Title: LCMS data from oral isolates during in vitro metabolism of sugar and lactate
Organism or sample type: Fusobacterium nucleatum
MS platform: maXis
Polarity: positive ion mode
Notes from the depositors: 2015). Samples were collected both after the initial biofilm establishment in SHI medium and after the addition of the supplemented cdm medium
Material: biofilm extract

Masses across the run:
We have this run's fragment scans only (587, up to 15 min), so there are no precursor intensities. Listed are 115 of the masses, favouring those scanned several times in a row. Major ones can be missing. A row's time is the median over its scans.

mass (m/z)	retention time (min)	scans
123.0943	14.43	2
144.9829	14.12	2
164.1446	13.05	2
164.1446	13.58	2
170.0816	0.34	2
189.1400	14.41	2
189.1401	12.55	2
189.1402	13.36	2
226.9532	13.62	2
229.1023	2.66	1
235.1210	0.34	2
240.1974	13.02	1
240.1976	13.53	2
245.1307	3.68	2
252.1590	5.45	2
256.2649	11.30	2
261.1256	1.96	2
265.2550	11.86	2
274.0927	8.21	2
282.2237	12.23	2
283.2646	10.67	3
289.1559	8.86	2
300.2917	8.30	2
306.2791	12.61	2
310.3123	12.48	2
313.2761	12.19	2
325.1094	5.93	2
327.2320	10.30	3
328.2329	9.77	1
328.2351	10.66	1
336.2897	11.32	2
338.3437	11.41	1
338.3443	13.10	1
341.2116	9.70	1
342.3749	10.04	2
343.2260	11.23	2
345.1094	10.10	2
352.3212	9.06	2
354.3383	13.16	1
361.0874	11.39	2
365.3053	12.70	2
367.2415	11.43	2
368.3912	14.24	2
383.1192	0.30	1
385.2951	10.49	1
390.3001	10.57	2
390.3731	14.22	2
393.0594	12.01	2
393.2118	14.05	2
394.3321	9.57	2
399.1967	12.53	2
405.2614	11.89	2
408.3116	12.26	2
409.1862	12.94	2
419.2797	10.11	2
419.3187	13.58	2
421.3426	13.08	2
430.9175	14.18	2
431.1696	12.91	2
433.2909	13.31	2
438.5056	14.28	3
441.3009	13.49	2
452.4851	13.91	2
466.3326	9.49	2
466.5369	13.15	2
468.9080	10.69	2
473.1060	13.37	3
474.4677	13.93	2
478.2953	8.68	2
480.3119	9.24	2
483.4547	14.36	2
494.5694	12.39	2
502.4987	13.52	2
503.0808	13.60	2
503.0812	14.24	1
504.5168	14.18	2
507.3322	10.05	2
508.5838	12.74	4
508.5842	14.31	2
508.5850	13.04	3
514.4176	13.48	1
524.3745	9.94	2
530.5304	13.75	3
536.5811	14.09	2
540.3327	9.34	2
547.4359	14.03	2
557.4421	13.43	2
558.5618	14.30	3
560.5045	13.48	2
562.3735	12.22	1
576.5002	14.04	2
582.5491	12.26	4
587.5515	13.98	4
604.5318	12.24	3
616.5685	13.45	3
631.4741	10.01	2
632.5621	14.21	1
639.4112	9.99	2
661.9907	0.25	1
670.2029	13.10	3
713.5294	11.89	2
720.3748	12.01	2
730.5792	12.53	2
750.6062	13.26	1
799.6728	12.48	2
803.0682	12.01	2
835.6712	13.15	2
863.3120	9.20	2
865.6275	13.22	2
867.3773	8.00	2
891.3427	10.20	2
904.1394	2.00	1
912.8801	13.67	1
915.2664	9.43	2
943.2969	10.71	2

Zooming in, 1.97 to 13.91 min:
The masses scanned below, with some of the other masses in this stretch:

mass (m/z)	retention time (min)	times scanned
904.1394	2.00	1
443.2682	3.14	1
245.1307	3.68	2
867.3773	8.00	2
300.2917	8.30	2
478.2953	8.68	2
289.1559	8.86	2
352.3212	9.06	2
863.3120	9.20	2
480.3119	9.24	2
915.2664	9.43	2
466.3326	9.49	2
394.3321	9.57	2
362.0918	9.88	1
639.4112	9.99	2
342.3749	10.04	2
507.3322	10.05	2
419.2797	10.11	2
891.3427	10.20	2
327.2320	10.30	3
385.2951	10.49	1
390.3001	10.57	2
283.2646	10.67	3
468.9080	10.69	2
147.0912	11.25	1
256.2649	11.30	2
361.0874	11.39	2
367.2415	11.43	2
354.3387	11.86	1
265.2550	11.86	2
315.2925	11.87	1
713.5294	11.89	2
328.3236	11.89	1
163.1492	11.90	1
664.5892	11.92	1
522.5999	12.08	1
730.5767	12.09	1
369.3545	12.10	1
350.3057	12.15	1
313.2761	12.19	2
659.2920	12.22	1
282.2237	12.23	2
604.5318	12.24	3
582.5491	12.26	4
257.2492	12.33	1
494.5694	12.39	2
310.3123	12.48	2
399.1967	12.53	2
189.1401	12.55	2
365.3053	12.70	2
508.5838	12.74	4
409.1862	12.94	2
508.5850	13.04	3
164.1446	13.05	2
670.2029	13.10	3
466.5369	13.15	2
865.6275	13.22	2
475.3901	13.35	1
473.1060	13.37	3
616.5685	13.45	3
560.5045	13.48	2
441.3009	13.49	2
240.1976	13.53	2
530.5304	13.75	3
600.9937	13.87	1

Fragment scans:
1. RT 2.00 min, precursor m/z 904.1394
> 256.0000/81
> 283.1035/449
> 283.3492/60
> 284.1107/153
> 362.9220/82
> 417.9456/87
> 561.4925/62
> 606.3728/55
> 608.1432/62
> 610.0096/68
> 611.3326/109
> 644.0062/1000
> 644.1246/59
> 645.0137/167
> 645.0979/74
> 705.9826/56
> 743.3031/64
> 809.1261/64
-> Tentatively Glutaryl-CoA, CC(C)(COP(=O)(O)OP(=O)(O)OCC1OC(n2cnc3c(N)ncnc32)C(O)C1OP(=O)(O)O)C(O)C(=O)NCCC(=O)NCCSC(=O)CCCC(=O)O (C26H42N7O19P3S, [M+Na]+).

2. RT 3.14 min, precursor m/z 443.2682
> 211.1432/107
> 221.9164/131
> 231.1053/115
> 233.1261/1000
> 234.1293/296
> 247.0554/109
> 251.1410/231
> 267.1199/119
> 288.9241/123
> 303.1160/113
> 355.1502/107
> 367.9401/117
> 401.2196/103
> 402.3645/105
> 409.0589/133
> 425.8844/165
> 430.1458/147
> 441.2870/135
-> Ion formula C22H36N4NaO4+; adduct and structure open. A better scan would help confirm this.
Annotated peaks: 401.2196 C19H30N4NaO4+ loss of C3H6; 267.1199 C13H16N4NaO+; 231.1053 C6H16N4NaO4+

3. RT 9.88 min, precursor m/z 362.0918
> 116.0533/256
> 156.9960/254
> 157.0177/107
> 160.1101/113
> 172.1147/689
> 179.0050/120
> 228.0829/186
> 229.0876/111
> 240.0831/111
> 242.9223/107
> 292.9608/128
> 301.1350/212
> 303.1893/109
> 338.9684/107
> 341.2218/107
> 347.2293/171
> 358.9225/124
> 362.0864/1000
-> Ranked ion formulas (unconfirmed): C14H20NO8S+, score 0.12. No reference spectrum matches.

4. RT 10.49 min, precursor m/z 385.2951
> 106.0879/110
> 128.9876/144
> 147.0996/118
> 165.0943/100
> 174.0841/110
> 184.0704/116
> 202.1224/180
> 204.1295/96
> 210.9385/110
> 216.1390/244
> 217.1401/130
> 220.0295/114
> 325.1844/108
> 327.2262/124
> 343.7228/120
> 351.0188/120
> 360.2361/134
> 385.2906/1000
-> Low-mass fragments fit 106.0879 C4H12NO2+. No formula scored well. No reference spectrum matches.

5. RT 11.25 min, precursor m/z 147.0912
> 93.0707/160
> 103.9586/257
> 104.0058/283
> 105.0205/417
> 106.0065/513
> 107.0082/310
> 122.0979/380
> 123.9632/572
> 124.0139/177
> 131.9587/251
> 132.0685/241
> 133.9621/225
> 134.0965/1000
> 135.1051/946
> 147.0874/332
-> Low-mass fragments fit 93.0707 C7H9+. No formula scored well. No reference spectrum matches.

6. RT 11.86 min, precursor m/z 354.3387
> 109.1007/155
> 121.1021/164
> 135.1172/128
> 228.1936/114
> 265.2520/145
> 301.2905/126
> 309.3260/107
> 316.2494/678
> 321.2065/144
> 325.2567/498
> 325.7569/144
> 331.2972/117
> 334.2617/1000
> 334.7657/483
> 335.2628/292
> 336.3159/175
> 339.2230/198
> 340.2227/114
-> Ion formula probably C22H44NO2+. A better scan would help confirm this. Much of the strong signal is not assigned to this ion.

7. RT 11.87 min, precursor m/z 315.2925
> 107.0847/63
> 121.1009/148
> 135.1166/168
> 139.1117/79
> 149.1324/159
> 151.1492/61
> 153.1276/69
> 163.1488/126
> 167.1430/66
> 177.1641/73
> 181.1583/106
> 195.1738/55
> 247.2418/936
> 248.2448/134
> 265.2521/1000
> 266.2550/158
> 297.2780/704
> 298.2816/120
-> Ion C19H39O3+, likely [M+H]+ of C19H38O3; structure open.
Annotated peaks: 297.2780 C19H37O2+ loss of H2O; 265.2521 C18H33O+; 247.2418 C18H31+; 167.1430 C11H19O+; 163.1488 C12H19+; 153.1276 C10H17O+; 151.1492 C11H19+; 149.1324 C11H17+; 139.1117 C9H15O+; 135.1166 C10H15+; 121.1009 C9H13+; 107.0847 C8H11+
Ranked candidates for C19H38O3 [M+H]+: methyl 10-hydroxyoctadecanoate, CCCCCCCCC(O)CCCCCCCCC(=O)OC (0.15); methyl 11-hydroxyoctadecanoate, CCCCCCCC(O)CCCCCCCCCC(=O)OC (0.11); Methyl 12-hydroxyoctadecanoate, CCCCCCC(O)CCCCCCCCCCC(=O)OC (0.09); methyl 13-hydroxyoctadecanoate, CCCCCC(O)CCCCCCCCCCCC(=O)OC (0.09); methyl (9R)-9-hydroxyoctadecanoate, CCCCCCCCCC(O)CCCCCCCC(=O)OC (0.09); none of these (0.47)

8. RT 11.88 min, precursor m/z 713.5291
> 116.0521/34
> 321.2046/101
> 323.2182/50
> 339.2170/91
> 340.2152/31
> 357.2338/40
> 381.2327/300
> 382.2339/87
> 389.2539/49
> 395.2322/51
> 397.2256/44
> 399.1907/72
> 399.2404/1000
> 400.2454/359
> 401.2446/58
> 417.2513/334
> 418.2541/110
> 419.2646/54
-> Ranked ion formulas (unconfirmed): C46H69N2O4+, score 0.12. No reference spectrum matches.

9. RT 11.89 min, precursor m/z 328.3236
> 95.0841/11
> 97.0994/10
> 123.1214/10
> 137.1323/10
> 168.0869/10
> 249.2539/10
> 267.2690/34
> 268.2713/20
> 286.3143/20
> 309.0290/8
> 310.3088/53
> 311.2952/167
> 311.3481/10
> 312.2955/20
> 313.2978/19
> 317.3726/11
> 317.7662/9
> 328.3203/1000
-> Tentatively NAE 18:0, CCCCCCCCCCCCCCCCCC(=O)NCCO or a related isomer (C20H41NO2, [M+H]+).
Annotated peaks: 328.3203 C20H42NO2+ (precursor); 311.2952 C20H39O2+ loss of NH3; 310.3088 C20H40NO+ loss of H2O; 267.2690 C18H35O+ loss of C2H7NO; 137.1323 C10H17+; 97.0994 C7H13+; 95.0841 C7H11+

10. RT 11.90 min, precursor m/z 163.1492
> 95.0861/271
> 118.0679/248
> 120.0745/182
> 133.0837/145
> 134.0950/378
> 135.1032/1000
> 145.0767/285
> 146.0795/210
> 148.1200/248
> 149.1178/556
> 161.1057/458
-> Precursor loses C5H8 to 95.0861. Low-mass fragments fit 95.0861 C7H11+. No formula scored well. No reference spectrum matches.

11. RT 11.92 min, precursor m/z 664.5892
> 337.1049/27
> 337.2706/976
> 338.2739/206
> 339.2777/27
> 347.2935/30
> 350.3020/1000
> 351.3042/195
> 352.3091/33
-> Tentatively the lipid Cer 39:0;O4 (C39H79NO5, [M+Na]+).

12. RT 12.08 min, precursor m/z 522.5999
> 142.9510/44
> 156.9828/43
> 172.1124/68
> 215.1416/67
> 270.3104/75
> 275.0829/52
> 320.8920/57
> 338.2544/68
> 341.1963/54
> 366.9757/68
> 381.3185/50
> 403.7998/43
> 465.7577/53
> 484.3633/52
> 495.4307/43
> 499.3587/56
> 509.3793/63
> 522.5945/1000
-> Ion formula probably C36H76N+.

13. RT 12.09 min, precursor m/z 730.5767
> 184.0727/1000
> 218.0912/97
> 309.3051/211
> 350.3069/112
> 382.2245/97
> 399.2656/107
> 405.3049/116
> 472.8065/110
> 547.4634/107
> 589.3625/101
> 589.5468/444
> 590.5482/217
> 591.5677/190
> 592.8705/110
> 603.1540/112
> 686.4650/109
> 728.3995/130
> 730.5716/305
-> Ion formula probably C41H81NO7P+.
Annotated peaks: 730.5716 C41H81NO7P+ (precursor); 350.3069 C22H40NO2+; 218.0912 C9H17NO3P+; 184.0727 C5H15NO4P+

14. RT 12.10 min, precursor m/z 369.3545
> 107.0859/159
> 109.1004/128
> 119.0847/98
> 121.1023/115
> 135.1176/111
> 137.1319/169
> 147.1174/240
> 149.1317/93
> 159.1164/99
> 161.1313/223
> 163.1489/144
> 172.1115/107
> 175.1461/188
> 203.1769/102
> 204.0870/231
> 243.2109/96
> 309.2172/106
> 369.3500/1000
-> Ion formula probably C27H45+. Class: Steroids and steroid derivatives.
Annotated peaks: 369.3500 C27H45+ (precursor); 243.2109 C18H27+; 203.1769 C15H23+; 175.1461 C13H19+; 163.1489 C12H19+; 161.1313 C12H17+; 159.1164 C12H15+; 149.1317 C11H17+; 147.1174 C11H15+; 137.1319 C10H17+; 135.1176 C10H15+; 121.1023 C9H13+; 119.0847 C9H11+; 109.1004 C8H13+; 107.0859 C8H11+

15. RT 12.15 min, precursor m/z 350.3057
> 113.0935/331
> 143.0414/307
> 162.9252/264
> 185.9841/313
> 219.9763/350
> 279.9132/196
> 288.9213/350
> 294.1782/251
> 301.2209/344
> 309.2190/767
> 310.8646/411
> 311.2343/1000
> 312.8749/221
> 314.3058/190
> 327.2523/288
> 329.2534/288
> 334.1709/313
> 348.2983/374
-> Ion formula probably C22H40NO2+. A better scan would help confirm this.

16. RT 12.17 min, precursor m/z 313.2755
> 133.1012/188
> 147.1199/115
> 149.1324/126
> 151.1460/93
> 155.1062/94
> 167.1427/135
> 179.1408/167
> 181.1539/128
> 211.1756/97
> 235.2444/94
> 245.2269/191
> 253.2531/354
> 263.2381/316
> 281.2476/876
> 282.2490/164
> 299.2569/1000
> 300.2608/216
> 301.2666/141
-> Ion C19H37O3+, likely [M+H]+ of C19H36O3; structure open. Class: Fatty Acyls.
Annotated peaks: 299.2569 C18H35O3+ loss of CH2; 281.2476 C18H33O2+ loss of CH4O; 263.2381 C18H31O+; 253.2531 C17H33O+ loss of C2H4O2; 245.2269 C18H29+; 167.1427 C11H19O+; 155.1062 C9H15O2+; 151.1460 C11H19+; 149.1324 C11H17+; 133.1012 C10H13+
Ranked candidates for C19H36O3 [M+H]+: Methyl 10-oxooctadecanoate, CCCCCCCCC(=O)CCCCCCCCC(=O)OC (0.44); none of these (0.56)

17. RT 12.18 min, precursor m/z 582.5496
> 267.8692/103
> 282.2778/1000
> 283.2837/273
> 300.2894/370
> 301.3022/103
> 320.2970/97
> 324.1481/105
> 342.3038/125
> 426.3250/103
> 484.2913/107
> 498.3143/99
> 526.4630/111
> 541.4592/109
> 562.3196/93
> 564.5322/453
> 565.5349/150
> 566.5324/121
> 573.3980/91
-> Likely the lipid Cer 36:1;O3 (C36H71NO4, [M+H]+).
Annotated peaks: 564.5322 C36H70NO3+ loss of H2O; 320.2970 C21H38NO+; 300.2894 C18H38NO2+; 282.2778 C18H36NO+

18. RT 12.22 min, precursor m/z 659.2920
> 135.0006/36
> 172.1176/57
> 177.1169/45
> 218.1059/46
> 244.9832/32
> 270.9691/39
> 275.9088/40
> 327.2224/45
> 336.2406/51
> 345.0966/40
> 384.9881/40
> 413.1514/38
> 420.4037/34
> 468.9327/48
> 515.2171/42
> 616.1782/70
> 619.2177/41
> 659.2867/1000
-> Ion formula probably C33H50NaO8P2+. This ion alone may not settle the call.

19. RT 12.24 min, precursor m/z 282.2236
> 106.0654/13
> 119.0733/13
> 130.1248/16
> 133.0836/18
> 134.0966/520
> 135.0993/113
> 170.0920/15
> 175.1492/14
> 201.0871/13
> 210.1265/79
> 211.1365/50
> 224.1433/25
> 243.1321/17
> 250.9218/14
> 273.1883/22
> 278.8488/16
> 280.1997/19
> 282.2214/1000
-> [M+H]+ of C20H27N, probably DBDPA, CC(C)(C)c1ccc(Nc2ccc(C(C)(C)C)cc2)cc1. A better scan would help confirm this.
Annotated peaks: 282.2214 C20H28N+ (precursor); 224.1433 C16H18N+ (piece *c1ccc(Nc2ccc(C(C)(C)C)cc2)cc1); 210.1265 C15H16N+ loss of C5H12; 134.0966 C9H12N+
Ranked candidates for C20H27N [M+H]+: DBDPA, CC(C)(C)c1ccc(Nc2ccc(C(C)(C)C)cc2)cc1 (0.74); none of these (0.26)

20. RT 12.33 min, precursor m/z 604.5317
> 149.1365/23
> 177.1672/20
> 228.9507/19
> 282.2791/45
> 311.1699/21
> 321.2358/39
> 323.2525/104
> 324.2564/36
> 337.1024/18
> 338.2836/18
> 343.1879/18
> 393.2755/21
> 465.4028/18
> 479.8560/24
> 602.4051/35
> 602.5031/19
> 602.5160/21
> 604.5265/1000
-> Elutes with scan 17, and together they fit one molecule, C36H71NO4, as [M+H]+ there and [M+Na]+ here. The ion is then C36H71NNaO4+.

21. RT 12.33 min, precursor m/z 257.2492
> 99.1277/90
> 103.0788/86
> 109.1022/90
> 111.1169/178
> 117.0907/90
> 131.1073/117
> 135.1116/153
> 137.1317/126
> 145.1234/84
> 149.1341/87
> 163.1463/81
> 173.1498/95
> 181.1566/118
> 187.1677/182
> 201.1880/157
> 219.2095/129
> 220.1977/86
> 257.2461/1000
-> Ion formula C16H33O2+; adduct and structure open.

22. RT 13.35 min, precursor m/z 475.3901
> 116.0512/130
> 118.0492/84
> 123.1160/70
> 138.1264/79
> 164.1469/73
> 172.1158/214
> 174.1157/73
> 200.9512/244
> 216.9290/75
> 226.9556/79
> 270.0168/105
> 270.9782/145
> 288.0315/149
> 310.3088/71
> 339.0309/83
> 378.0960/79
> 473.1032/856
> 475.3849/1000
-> Low-mass fragments fit 118.0492 C4H8NO3+. No formula scored well. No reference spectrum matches.

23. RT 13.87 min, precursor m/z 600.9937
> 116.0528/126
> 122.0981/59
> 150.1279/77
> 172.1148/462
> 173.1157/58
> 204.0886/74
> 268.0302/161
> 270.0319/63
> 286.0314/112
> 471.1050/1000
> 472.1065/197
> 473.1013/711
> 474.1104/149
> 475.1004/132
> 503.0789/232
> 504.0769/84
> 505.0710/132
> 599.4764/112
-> Low-mass fragments fit 150.1279 C10H16N+, 122.0981 C8H12N+. No formula scored well. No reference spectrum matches.

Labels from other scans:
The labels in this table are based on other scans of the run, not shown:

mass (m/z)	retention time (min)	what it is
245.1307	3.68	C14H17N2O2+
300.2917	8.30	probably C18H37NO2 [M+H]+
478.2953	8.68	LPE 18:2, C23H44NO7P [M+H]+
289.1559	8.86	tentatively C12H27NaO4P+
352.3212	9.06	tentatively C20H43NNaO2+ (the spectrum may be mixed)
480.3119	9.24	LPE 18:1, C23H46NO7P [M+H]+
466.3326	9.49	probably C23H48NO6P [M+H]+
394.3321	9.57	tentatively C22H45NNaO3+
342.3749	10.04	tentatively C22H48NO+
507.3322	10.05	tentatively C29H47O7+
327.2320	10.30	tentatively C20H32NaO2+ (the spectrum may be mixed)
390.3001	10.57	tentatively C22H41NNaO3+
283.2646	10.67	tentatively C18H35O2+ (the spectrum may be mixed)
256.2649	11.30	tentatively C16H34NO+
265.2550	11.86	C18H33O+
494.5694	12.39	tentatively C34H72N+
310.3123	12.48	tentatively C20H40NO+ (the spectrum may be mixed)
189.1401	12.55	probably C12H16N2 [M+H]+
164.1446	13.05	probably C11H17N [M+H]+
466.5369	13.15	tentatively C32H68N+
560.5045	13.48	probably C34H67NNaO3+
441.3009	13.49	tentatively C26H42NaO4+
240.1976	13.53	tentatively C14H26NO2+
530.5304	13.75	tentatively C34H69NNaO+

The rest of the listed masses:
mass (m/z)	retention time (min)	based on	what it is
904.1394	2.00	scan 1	tentatively Glutaryl-CoA, C26H42N7O19P3S [M+Na]+
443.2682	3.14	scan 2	probably C22H36N4NaO4+
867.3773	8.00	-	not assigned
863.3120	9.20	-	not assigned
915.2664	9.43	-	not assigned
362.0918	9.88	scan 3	not assigned
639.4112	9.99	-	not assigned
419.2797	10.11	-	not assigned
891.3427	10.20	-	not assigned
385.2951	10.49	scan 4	not assigned
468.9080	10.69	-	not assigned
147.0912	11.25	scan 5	not assigned
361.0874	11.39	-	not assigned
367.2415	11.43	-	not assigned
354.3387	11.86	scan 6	tentatively C22H44NO2+ (the spectrum may be mixed)
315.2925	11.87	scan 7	probably C19H38O3 [M+H]+
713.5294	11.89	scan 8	not assigned
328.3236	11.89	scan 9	tentatively NAE 18:0 or an isomer, C20H41NO2 [M+H]+
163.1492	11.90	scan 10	not assigned
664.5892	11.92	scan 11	tentatively Cer 39:0;O4, C39H79NO5 [M+Na]+
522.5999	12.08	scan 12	tentatively C36H76N+
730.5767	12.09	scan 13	tentatively C41H81NO7P+
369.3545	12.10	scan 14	tentatively C27H45+
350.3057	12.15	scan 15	tentatively C22H40NO2+
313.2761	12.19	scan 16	probably C19H36O3 [M+H]+
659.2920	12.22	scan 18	tentatively C33H50NaO8P2+
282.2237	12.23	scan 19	likely DBDPA, C20H27N [M+H]+, usually a lab contaminant
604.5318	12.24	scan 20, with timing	probably [M+Na]+ of the molecule that gives 582.5491 (likely Cer 36:1;O3)
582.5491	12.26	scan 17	likely Cer 36:1;O3, C36H71NO4 [M+H]+
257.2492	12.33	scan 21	probably C16H33O2+
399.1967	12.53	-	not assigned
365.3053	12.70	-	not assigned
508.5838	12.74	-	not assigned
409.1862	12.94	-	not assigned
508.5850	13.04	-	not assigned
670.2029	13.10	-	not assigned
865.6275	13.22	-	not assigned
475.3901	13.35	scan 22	not assigned
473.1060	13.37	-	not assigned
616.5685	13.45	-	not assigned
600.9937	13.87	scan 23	not assigned

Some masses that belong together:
- At 12.26 min, 2 masses probably come from one molecule, likely Cer 36:1;O3 (C36H71NO4): 582.5491 [M+H]+ and 604.5318 [M+Na]+.